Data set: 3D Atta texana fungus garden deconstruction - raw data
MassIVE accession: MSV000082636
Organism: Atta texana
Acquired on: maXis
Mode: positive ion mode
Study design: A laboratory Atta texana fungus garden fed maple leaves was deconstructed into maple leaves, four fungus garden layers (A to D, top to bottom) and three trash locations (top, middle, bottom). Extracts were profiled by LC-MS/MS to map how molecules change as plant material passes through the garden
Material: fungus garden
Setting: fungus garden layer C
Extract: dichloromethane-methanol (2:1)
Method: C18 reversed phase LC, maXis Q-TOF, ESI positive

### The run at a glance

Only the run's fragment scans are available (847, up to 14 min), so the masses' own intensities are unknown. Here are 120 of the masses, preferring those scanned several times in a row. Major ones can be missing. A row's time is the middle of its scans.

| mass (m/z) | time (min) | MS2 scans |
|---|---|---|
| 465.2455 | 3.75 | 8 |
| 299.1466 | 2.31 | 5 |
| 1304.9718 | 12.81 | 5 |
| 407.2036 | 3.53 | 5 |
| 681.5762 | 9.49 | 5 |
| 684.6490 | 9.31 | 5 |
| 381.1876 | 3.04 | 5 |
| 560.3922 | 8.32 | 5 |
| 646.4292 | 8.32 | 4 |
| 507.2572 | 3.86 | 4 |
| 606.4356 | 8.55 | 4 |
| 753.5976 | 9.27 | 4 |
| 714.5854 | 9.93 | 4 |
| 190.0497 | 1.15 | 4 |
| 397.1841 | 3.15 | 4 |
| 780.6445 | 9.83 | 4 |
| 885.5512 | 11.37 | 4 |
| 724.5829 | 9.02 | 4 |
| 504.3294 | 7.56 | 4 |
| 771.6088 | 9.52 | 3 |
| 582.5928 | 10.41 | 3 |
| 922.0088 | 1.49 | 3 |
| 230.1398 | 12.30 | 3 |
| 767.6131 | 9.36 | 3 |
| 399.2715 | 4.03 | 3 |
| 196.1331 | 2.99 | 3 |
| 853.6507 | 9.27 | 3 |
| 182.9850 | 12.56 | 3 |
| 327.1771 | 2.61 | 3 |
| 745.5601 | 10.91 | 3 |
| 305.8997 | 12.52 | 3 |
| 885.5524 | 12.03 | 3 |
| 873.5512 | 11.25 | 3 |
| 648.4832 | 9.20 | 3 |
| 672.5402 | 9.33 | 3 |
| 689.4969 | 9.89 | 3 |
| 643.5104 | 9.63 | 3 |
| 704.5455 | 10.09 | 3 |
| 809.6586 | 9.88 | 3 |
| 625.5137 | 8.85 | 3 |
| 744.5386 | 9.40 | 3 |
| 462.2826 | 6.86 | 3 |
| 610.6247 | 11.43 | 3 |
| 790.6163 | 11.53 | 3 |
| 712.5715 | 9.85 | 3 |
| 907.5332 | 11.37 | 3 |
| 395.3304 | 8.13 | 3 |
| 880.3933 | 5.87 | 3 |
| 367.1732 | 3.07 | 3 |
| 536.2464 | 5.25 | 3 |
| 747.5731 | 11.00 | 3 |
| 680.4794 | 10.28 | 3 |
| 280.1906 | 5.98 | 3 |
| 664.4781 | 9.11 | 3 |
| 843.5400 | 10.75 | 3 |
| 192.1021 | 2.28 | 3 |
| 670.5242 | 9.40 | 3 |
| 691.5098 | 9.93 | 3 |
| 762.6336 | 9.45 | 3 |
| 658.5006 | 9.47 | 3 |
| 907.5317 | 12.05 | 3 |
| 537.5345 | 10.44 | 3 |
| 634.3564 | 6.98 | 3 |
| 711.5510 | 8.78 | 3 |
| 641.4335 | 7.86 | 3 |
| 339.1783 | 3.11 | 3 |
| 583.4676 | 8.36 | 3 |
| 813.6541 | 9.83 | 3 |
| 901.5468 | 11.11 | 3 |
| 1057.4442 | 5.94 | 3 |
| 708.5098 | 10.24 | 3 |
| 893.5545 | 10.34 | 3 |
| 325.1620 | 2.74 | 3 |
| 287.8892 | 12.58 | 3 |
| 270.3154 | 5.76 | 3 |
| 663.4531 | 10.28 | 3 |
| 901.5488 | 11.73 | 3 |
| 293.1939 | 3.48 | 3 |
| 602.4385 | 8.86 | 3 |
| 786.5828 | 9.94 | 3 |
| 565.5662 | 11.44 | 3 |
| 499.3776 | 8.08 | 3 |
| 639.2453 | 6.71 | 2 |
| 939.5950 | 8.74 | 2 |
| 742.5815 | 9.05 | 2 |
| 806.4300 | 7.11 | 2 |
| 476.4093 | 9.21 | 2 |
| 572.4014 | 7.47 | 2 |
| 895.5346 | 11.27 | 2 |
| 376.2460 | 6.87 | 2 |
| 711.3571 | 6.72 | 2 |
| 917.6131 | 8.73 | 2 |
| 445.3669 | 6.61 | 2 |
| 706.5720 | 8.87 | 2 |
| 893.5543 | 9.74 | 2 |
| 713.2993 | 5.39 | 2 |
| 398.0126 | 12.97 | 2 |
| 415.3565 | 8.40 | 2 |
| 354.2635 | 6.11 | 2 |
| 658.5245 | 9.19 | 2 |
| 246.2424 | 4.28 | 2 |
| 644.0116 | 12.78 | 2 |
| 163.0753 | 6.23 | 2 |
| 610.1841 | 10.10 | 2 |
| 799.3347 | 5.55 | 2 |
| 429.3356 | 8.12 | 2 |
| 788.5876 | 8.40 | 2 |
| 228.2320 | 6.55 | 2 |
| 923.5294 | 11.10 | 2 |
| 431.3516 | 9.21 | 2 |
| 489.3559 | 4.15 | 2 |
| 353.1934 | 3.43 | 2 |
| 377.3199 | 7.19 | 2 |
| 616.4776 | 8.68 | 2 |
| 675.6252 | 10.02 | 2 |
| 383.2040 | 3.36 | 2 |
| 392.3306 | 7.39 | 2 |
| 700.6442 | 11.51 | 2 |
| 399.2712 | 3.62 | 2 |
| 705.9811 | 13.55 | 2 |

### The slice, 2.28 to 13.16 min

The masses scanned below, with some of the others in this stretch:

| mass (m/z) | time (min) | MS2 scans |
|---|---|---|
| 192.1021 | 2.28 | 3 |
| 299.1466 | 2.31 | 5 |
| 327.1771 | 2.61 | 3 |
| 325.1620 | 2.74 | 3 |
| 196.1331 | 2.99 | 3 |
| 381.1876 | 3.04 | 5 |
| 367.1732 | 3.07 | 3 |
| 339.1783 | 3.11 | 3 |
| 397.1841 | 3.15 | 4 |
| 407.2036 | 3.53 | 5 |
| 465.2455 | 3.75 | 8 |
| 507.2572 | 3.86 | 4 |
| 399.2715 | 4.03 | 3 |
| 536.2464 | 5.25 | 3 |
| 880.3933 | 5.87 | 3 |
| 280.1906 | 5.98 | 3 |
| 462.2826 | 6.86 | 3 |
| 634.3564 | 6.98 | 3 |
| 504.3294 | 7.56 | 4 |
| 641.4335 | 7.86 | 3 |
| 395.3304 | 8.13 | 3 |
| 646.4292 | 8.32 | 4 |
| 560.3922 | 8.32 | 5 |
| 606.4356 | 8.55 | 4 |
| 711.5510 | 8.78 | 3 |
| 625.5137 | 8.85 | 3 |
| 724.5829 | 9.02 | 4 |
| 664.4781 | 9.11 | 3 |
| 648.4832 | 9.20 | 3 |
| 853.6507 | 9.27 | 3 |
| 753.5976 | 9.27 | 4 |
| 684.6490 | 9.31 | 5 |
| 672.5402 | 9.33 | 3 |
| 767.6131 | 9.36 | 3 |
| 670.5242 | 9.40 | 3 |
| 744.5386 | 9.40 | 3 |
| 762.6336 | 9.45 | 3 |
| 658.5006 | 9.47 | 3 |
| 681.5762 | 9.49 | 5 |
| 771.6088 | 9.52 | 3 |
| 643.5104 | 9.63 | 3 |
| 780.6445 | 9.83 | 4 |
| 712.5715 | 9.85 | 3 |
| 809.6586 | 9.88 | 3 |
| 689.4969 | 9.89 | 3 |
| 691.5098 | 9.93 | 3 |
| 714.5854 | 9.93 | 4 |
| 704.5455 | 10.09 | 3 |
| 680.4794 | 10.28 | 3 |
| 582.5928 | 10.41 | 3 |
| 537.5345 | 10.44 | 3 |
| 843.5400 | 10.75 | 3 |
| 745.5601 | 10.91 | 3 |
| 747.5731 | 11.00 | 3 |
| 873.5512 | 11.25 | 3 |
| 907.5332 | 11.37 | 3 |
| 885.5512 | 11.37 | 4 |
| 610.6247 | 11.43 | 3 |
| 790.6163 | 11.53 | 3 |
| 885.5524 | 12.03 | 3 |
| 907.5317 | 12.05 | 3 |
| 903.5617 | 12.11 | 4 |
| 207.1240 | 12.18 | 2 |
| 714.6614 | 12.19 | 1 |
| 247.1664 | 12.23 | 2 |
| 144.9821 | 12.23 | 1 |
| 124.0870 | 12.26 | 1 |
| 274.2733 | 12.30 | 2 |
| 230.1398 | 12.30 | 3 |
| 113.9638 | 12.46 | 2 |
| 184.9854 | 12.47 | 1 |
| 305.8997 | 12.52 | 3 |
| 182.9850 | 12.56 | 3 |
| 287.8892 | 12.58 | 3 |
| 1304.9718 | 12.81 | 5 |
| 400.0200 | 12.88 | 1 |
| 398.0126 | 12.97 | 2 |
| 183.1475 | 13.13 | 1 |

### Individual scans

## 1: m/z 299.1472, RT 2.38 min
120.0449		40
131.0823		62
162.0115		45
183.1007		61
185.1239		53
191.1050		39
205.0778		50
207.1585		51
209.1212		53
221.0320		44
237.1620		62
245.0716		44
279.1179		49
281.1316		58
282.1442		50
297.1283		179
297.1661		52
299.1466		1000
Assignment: Ion formula probably C13H24NaO6+. This scan alone may not settle the call.

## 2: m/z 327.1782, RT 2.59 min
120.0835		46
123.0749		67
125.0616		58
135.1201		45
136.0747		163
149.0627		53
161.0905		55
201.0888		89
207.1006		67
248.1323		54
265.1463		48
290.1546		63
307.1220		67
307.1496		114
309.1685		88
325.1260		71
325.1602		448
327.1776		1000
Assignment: Precursor loses H2O to 309.1685. No confident formula. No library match.

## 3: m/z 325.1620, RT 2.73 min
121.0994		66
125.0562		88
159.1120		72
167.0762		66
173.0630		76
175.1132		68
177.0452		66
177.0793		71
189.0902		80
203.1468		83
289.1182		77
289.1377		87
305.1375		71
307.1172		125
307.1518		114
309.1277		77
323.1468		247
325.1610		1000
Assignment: Ion formula probably C15H26NaO6+. This scan alone may not settle the call.

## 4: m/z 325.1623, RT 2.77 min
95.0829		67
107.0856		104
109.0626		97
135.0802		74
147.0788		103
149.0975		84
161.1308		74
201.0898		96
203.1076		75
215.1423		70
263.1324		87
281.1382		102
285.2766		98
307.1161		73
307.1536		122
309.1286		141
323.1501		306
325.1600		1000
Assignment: Ion formula probably C15H26NaO6+. This scan alone may not settle the call.

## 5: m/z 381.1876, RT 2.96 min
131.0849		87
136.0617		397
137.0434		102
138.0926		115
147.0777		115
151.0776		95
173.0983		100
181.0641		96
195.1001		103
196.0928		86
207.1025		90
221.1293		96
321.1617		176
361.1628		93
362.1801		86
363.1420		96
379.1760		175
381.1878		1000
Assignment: Ion formula probably C18H30NaO7+. This ion alone may not settle the call.

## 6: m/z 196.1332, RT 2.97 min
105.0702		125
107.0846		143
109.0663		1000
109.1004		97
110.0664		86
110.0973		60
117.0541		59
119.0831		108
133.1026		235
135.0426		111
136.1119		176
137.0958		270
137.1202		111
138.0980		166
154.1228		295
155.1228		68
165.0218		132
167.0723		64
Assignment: Precursor loses C2H2O to 154.1228, C2H4O2 to 136.1119, C3H9NO2 to 105.0702. Low-mass fragments fit 154.1228 C9H16NO+, 136.1119 C9H14N+, 109.1004 C8H13+, 105.0702 C8H9+. No confident formula. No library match.

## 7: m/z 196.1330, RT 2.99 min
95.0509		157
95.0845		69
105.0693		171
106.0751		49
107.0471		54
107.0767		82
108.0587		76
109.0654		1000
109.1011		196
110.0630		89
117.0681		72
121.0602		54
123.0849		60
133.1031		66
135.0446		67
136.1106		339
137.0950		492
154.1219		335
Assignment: Ion formula C11H18NO2+; adduct and structure open. This scan alone may not settle the call. (p = 0.98).
Fragment ions: m/z 95.0845 C7H11+; m/z 105.0693 C8H9+ (C3H9NO2 lost); m/z 109.0654 C7H9O+ (C4H9NO lost); m/z 109.1011 C8H13+ (C3H5NO2 lost); m/z 137.0950 C9H13O+ (C2H5NO lost); m/z 154.1219 C9H16NO+ (C2H2O lost)

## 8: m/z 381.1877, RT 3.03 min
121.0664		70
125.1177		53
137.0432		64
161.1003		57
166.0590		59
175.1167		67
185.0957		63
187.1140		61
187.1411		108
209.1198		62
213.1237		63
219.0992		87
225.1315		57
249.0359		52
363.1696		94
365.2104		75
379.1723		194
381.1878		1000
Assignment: Ion formula probably C18H30NaO7+. This ion alone may not settle the call.

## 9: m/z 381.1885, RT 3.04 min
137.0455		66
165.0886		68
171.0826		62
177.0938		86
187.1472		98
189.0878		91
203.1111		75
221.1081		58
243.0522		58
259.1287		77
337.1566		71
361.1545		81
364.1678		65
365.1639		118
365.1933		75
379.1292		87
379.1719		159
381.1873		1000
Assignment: Ion formula probably C18H30NaO7+. This ion alone may not settle the call.

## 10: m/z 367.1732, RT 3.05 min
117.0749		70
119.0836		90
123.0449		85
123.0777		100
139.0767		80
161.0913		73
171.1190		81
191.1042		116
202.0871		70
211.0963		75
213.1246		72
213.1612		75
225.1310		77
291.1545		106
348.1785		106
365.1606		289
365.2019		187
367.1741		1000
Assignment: Ion formula probably C19H27O7+. This scan alone may not settle the call.

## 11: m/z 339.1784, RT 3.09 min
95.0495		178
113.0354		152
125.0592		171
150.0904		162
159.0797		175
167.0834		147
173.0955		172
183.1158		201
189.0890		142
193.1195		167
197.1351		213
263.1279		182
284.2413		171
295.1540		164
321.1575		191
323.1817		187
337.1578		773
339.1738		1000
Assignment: Low-mass fragments fit 95.0495 C6H7O+. No confident formula. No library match.

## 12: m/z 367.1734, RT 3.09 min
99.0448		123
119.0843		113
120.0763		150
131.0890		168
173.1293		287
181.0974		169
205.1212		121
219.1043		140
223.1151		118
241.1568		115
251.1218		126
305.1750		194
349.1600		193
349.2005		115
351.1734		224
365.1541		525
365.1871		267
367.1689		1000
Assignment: Precursor loses C6H10O5 to 205.1212. No confident formula. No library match.

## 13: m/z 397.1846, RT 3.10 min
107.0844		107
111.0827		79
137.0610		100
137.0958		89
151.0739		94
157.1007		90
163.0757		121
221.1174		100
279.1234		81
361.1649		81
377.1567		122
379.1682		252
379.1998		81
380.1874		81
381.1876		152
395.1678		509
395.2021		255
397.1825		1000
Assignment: Precursor loses 2 H2O to 361.1649. Low-mass fragments fit 157.1007 C12H13+. No confident formula. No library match.

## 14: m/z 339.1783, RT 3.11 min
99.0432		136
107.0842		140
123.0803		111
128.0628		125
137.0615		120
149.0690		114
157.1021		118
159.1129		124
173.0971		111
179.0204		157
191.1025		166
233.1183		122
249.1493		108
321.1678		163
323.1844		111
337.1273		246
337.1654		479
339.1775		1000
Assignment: Ion formula probably C16H28NaO6+. This scan alone may not settle the call.

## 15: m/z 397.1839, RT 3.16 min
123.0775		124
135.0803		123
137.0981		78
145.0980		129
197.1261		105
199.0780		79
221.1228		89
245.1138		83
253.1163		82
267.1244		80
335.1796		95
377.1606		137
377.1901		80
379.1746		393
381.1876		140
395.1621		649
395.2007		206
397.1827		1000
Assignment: Precursor loses H2O to 379.1746. Low-mass fragments fit 135.0803 C9H11O+. No confident formula. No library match.

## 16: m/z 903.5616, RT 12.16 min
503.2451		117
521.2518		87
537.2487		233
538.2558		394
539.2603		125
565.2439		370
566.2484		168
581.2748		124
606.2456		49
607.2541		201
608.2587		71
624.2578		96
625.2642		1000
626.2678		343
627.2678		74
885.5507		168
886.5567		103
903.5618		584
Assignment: [M+H]+ of C55H74N4O7; a weak lead is C=Cc1c(C)c2cc3nc(c4c5nc(cc6[nH]c(cc1[nH]2)c(C)c6CC)C(C)=C5C(=O)OC4(O)C(=O)OC)C(CCC(=O)OCC=C(C)CCCC(C)CCCC(C)CCCC(C)C)C3C or something close to it. This scan alone may not settle the call. (p = 0.57).
Fragment ions: m/z 537.2487 C32H33N4O4+; m/z 565.2439 C33H33N4O5+; m/z 581.2748 C34H37N4O5+; m/z 606.2456 C37H36NO7+; m/z 607.2541 C35H35N4O6+; m/z 625.2642 C35H37N4O7+; m/z 885.5507 C55H73N4O6+ (H2O lost); m/z 886.5567 C55H74N4O6+•; m/z 903.5618 C55H75N4O7+ precursor

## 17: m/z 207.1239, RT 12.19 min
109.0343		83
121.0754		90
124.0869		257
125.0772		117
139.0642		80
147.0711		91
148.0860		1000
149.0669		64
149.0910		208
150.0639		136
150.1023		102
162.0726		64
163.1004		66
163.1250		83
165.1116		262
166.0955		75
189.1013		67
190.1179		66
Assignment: Likely formula C10H14N4O ([M+H]+, ion C10H15N4O+). This scan alone may not settle the call. (p = 0.76).
Fragment ions: m/z 121.0754 C7H9N2+ (C3H6N2O lost); m/z 124.0869 C6H10N3+ (C4H5NO lost); m/z 148.0860 C8H10N3+ (C2H5NO lost); m/z 150.1023 C8H12N3+ (C2H3NO lost)

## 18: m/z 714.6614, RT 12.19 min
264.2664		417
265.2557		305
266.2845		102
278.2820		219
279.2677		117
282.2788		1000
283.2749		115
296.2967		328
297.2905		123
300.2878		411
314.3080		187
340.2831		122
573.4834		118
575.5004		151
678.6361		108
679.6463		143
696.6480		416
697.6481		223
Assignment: Ion formula C43H88NO6+; adduct and structure open. This scan alone may not settle the call.

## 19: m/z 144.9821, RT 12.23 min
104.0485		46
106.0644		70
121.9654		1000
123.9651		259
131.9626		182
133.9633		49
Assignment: Reads as inorganic or metal-containing ion. (p = 0.80)

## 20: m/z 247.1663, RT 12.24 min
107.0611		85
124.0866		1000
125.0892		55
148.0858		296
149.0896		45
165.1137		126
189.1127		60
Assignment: Ion formula probably C12H19N6+. (p = 0.74).
Fragment ions: m/z 107.0611 C6H7N2+; m/z 124.0866 C6H10N3+; m/z 148.0858 C8H10N3+ (C4H9N3 lost); m/z 165.1137 C8H13N4+ (C4H6N2 lost); m/z 189.1127 C10H13N4+ (C2H6N2 lost)

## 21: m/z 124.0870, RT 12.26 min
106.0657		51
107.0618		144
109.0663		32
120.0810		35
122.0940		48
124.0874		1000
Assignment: Likely formula C6H9N3 ([M+H]+, ion C6H10N3+).

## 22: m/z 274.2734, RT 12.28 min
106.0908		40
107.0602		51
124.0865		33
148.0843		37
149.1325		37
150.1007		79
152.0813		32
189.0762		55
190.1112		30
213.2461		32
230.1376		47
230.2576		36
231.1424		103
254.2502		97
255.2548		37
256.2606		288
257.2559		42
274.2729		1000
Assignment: Ion formula C16H36NO2+; adduct and structure open. This scan alone may not settle the call.

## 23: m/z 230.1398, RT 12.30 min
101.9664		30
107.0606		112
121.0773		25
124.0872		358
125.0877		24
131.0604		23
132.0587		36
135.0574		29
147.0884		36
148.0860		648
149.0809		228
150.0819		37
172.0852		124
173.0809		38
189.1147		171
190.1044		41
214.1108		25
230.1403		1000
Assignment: Ion formula C12H16N5+; adduct and structure open. (p = 0.98). Class: Diazines. This scan alone may not settle the call.
Fragment ions: m/z 107.0606 C6H7N2+; m/z 124.0872 C6H10N3+; m/z 148.0860 C8H10N3+ (C4H6N2 lost); m/z 230.1403 C12H16N5+ precursor

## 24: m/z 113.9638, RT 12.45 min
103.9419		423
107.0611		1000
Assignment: Reads as inorganic or metal-containing ion. This scan alone may not settle the call. (p = 0.78)

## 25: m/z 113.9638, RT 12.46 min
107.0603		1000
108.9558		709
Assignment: Reads as inorganic or metal-containing ion. This scan alone may not settle the call. (p = 0.78)

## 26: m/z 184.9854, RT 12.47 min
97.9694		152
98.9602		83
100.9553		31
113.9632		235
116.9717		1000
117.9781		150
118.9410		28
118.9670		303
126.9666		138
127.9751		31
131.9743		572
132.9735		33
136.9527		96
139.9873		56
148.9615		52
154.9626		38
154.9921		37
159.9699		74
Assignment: Reads as inorganic or metal-containing ion. (p = 0.80)

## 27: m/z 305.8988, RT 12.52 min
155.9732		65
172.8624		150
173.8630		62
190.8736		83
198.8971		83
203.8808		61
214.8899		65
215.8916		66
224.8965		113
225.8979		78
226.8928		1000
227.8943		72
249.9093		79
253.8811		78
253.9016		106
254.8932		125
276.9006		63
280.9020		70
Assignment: Reads as inorganic or metal-containing ion. (p = 0.65)

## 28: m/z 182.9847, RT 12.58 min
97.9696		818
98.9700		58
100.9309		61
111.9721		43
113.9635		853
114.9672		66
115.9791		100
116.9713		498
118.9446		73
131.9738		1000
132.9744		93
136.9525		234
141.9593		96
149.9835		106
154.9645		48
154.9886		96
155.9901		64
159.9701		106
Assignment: Reads as inorganic or metal-containing ion. (p = 0.80)

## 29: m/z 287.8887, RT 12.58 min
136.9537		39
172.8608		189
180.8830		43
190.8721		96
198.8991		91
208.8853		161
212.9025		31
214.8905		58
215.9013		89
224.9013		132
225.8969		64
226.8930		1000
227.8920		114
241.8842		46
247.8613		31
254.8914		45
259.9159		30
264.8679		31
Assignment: Reads as inorganic or metal-containing ion. (p = 0.80)

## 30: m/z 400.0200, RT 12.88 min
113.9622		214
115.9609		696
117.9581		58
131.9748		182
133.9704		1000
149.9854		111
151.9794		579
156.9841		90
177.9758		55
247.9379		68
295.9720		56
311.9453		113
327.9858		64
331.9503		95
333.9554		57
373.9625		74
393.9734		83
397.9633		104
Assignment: Reads as inorganic or metal-containing ion. (p = 0.80)

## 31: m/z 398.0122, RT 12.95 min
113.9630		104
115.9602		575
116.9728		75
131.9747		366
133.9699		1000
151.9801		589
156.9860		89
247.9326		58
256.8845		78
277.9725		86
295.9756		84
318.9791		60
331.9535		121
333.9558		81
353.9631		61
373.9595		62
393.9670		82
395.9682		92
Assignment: Reads as inorganic or metal-containing ion. (p = 0.80)

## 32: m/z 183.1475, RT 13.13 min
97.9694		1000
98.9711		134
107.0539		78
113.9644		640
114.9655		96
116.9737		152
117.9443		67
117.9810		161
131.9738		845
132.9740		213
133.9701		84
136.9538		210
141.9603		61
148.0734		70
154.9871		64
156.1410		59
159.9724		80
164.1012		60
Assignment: Reads as inorganic or metal-containing ion. (p = 0.80)

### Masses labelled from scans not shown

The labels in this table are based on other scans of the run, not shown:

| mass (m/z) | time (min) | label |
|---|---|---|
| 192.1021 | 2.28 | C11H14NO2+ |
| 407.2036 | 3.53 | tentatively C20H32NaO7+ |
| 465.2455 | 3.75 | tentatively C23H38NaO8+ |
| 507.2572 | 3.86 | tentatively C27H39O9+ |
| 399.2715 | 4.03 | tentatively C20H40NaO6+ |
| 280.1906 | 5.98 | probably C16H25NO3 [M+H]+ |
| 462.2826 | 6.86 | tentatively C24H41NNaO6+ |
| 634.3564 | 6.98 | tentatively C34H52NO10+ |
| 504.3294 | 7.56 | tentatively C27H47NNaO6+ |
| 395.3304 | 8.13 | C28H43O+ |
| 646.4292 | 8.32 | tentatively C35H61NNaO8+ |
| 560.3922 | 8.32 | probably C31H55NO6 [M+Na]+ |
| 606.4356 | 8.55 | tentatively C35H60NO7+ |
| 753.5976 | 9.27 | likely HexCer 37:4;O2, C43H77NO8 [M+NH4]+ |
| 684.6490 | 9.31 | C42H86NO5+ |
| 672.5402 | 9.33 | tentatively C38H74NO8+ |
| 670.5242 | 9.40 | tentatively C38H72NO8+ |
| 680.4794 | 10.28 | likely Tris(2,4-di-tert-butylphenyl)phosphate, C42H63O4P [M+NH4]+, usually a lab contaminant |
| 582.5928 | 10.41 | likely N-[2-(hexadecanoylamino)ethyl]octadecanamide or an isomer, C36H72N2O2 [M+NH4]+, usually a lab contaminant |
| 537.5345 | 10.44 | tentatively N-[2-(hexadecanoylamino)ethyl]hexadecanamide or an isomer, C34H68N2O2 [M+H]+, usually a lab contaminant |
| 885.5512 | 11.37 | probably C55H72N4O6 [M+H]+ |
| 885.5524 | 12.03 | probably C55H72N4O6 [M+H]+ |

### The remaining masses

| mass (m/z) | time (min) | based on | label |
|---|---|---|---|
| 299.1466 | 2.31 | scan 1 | tentatively C13H24NaO6+ |
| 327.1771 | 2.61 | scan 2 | not assigned |
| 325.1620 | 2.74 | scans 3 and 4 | tentatively C15H26NaO6+ |
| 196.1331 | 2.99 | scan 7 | probably C11H18NO2+ |
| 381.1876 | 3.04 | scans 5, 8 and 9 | tentatively C18H30NaO7+ |
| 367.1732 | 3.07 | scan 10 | tentatively C19H27O7+ |
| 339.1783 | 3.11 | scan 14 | tentatively C16H28NaO6+ |
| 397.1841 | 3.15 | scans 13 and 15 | not assigned |
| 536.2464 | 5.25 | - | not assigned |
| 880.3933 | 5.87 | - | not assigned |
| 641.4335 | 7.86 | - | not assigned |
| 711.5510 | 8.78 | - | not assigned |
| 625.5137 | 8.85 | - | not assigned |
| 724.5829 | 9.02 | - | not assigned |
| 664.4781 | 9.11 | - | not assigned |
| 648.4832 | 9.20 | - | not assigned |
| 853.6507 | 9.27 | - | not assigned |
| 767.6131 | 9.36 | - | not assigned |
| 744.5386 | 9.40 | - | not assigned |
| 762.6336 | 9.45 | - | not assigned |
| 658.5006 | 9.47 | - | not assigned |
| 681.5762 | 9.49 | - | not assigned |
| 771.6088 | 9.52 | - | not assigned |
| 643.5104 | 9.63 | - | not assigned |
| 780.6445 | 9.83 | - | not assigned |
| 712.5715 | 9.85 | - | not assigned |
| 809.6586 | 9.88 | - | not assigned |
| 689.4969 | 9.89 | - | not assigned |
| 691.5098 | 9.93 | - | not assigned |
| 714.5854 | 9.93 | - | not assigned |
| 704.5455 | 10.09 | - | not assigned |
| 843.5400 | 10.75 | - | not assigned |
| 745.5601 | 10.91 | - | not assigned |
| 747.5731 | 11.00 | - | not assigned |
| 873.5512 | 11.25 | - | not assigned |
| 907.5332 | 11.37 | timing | probably [M+Na]+ of the molecule that gives 885.5512 (C55H72N4O6) |
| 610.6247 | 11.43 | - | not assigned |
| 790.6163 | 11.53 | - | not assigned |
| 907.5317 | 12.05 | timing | probably [M+Na]+ of the molecule that gives 885.5524 (C55H72N4O6) |
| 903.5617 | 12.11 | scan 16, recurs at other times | tentatively C=Cc1c(C)c2cc3nc(c4c5nc(cc6[nH]c(cc1[nH]2)c(C)c6CC)C(C)=C5C(=O)OC4(O)C(=O)OC)C(CCC(=O)OCC=C(C)CCCC(C)CCCC(C)CCCC(C)C)C3C or an isomer, C55H74N4O7 [M+H]+ (perhaps background, or a peak's tail) |
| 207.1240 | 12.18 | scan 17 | probably C10H14N4O [M+H]+ |
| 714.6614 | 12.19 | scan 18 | probably C43H88NO6+ |
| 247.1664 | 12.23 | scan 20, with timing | probably [2M+H]+ of the molecule that gives 124.0870 (C6H9N3) |
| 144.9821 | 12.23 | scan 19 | probably an inorganic or metal-containing ion |
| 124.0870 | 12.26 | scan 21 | probably C6H9N3 [M+H]+ |
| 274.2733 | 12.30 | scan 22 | probably C16H36NO2+ |
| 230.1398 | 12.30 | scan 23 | probably C12H16N5+ |
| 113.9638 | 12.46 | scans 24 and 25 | probably an inorganic or metal-containing ion |
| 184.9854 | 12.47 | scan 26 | probably an inorganic or metal-containing ion |
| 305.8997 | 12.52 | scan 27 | probably an inorganic or metal-containing ion |
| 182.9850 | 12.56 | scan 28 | probably an inorganic or metal-containing ion |
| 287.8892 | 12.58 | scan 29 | probably an inorganic or metal-containing ion |
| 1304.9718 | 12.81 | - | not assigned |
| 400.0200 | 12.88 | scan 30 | probably an inorganic or metal-containing ion |
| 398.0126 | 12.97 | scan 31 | probably an inorganic or metal-containing ion |
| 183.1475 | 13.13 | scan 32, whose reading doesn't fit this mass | not assigned |

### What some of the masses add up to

- At 11.37 min, 2 masses probably come from one molecule, C55H72N4O6: 885.5512 [M+H]+ and 907.5332 [M+Na]+.
- At 12.03 min, 2 masses probably come from one molecule, C55H72N4O6: 885.5524 [M+H]+ and 907.5317 [M+Na]+.
- At 12.26 min, 2 masses probably come from one molecule, C6H9N3: 124.0870 [M+H]+ and 247.1664 [2M+H]+.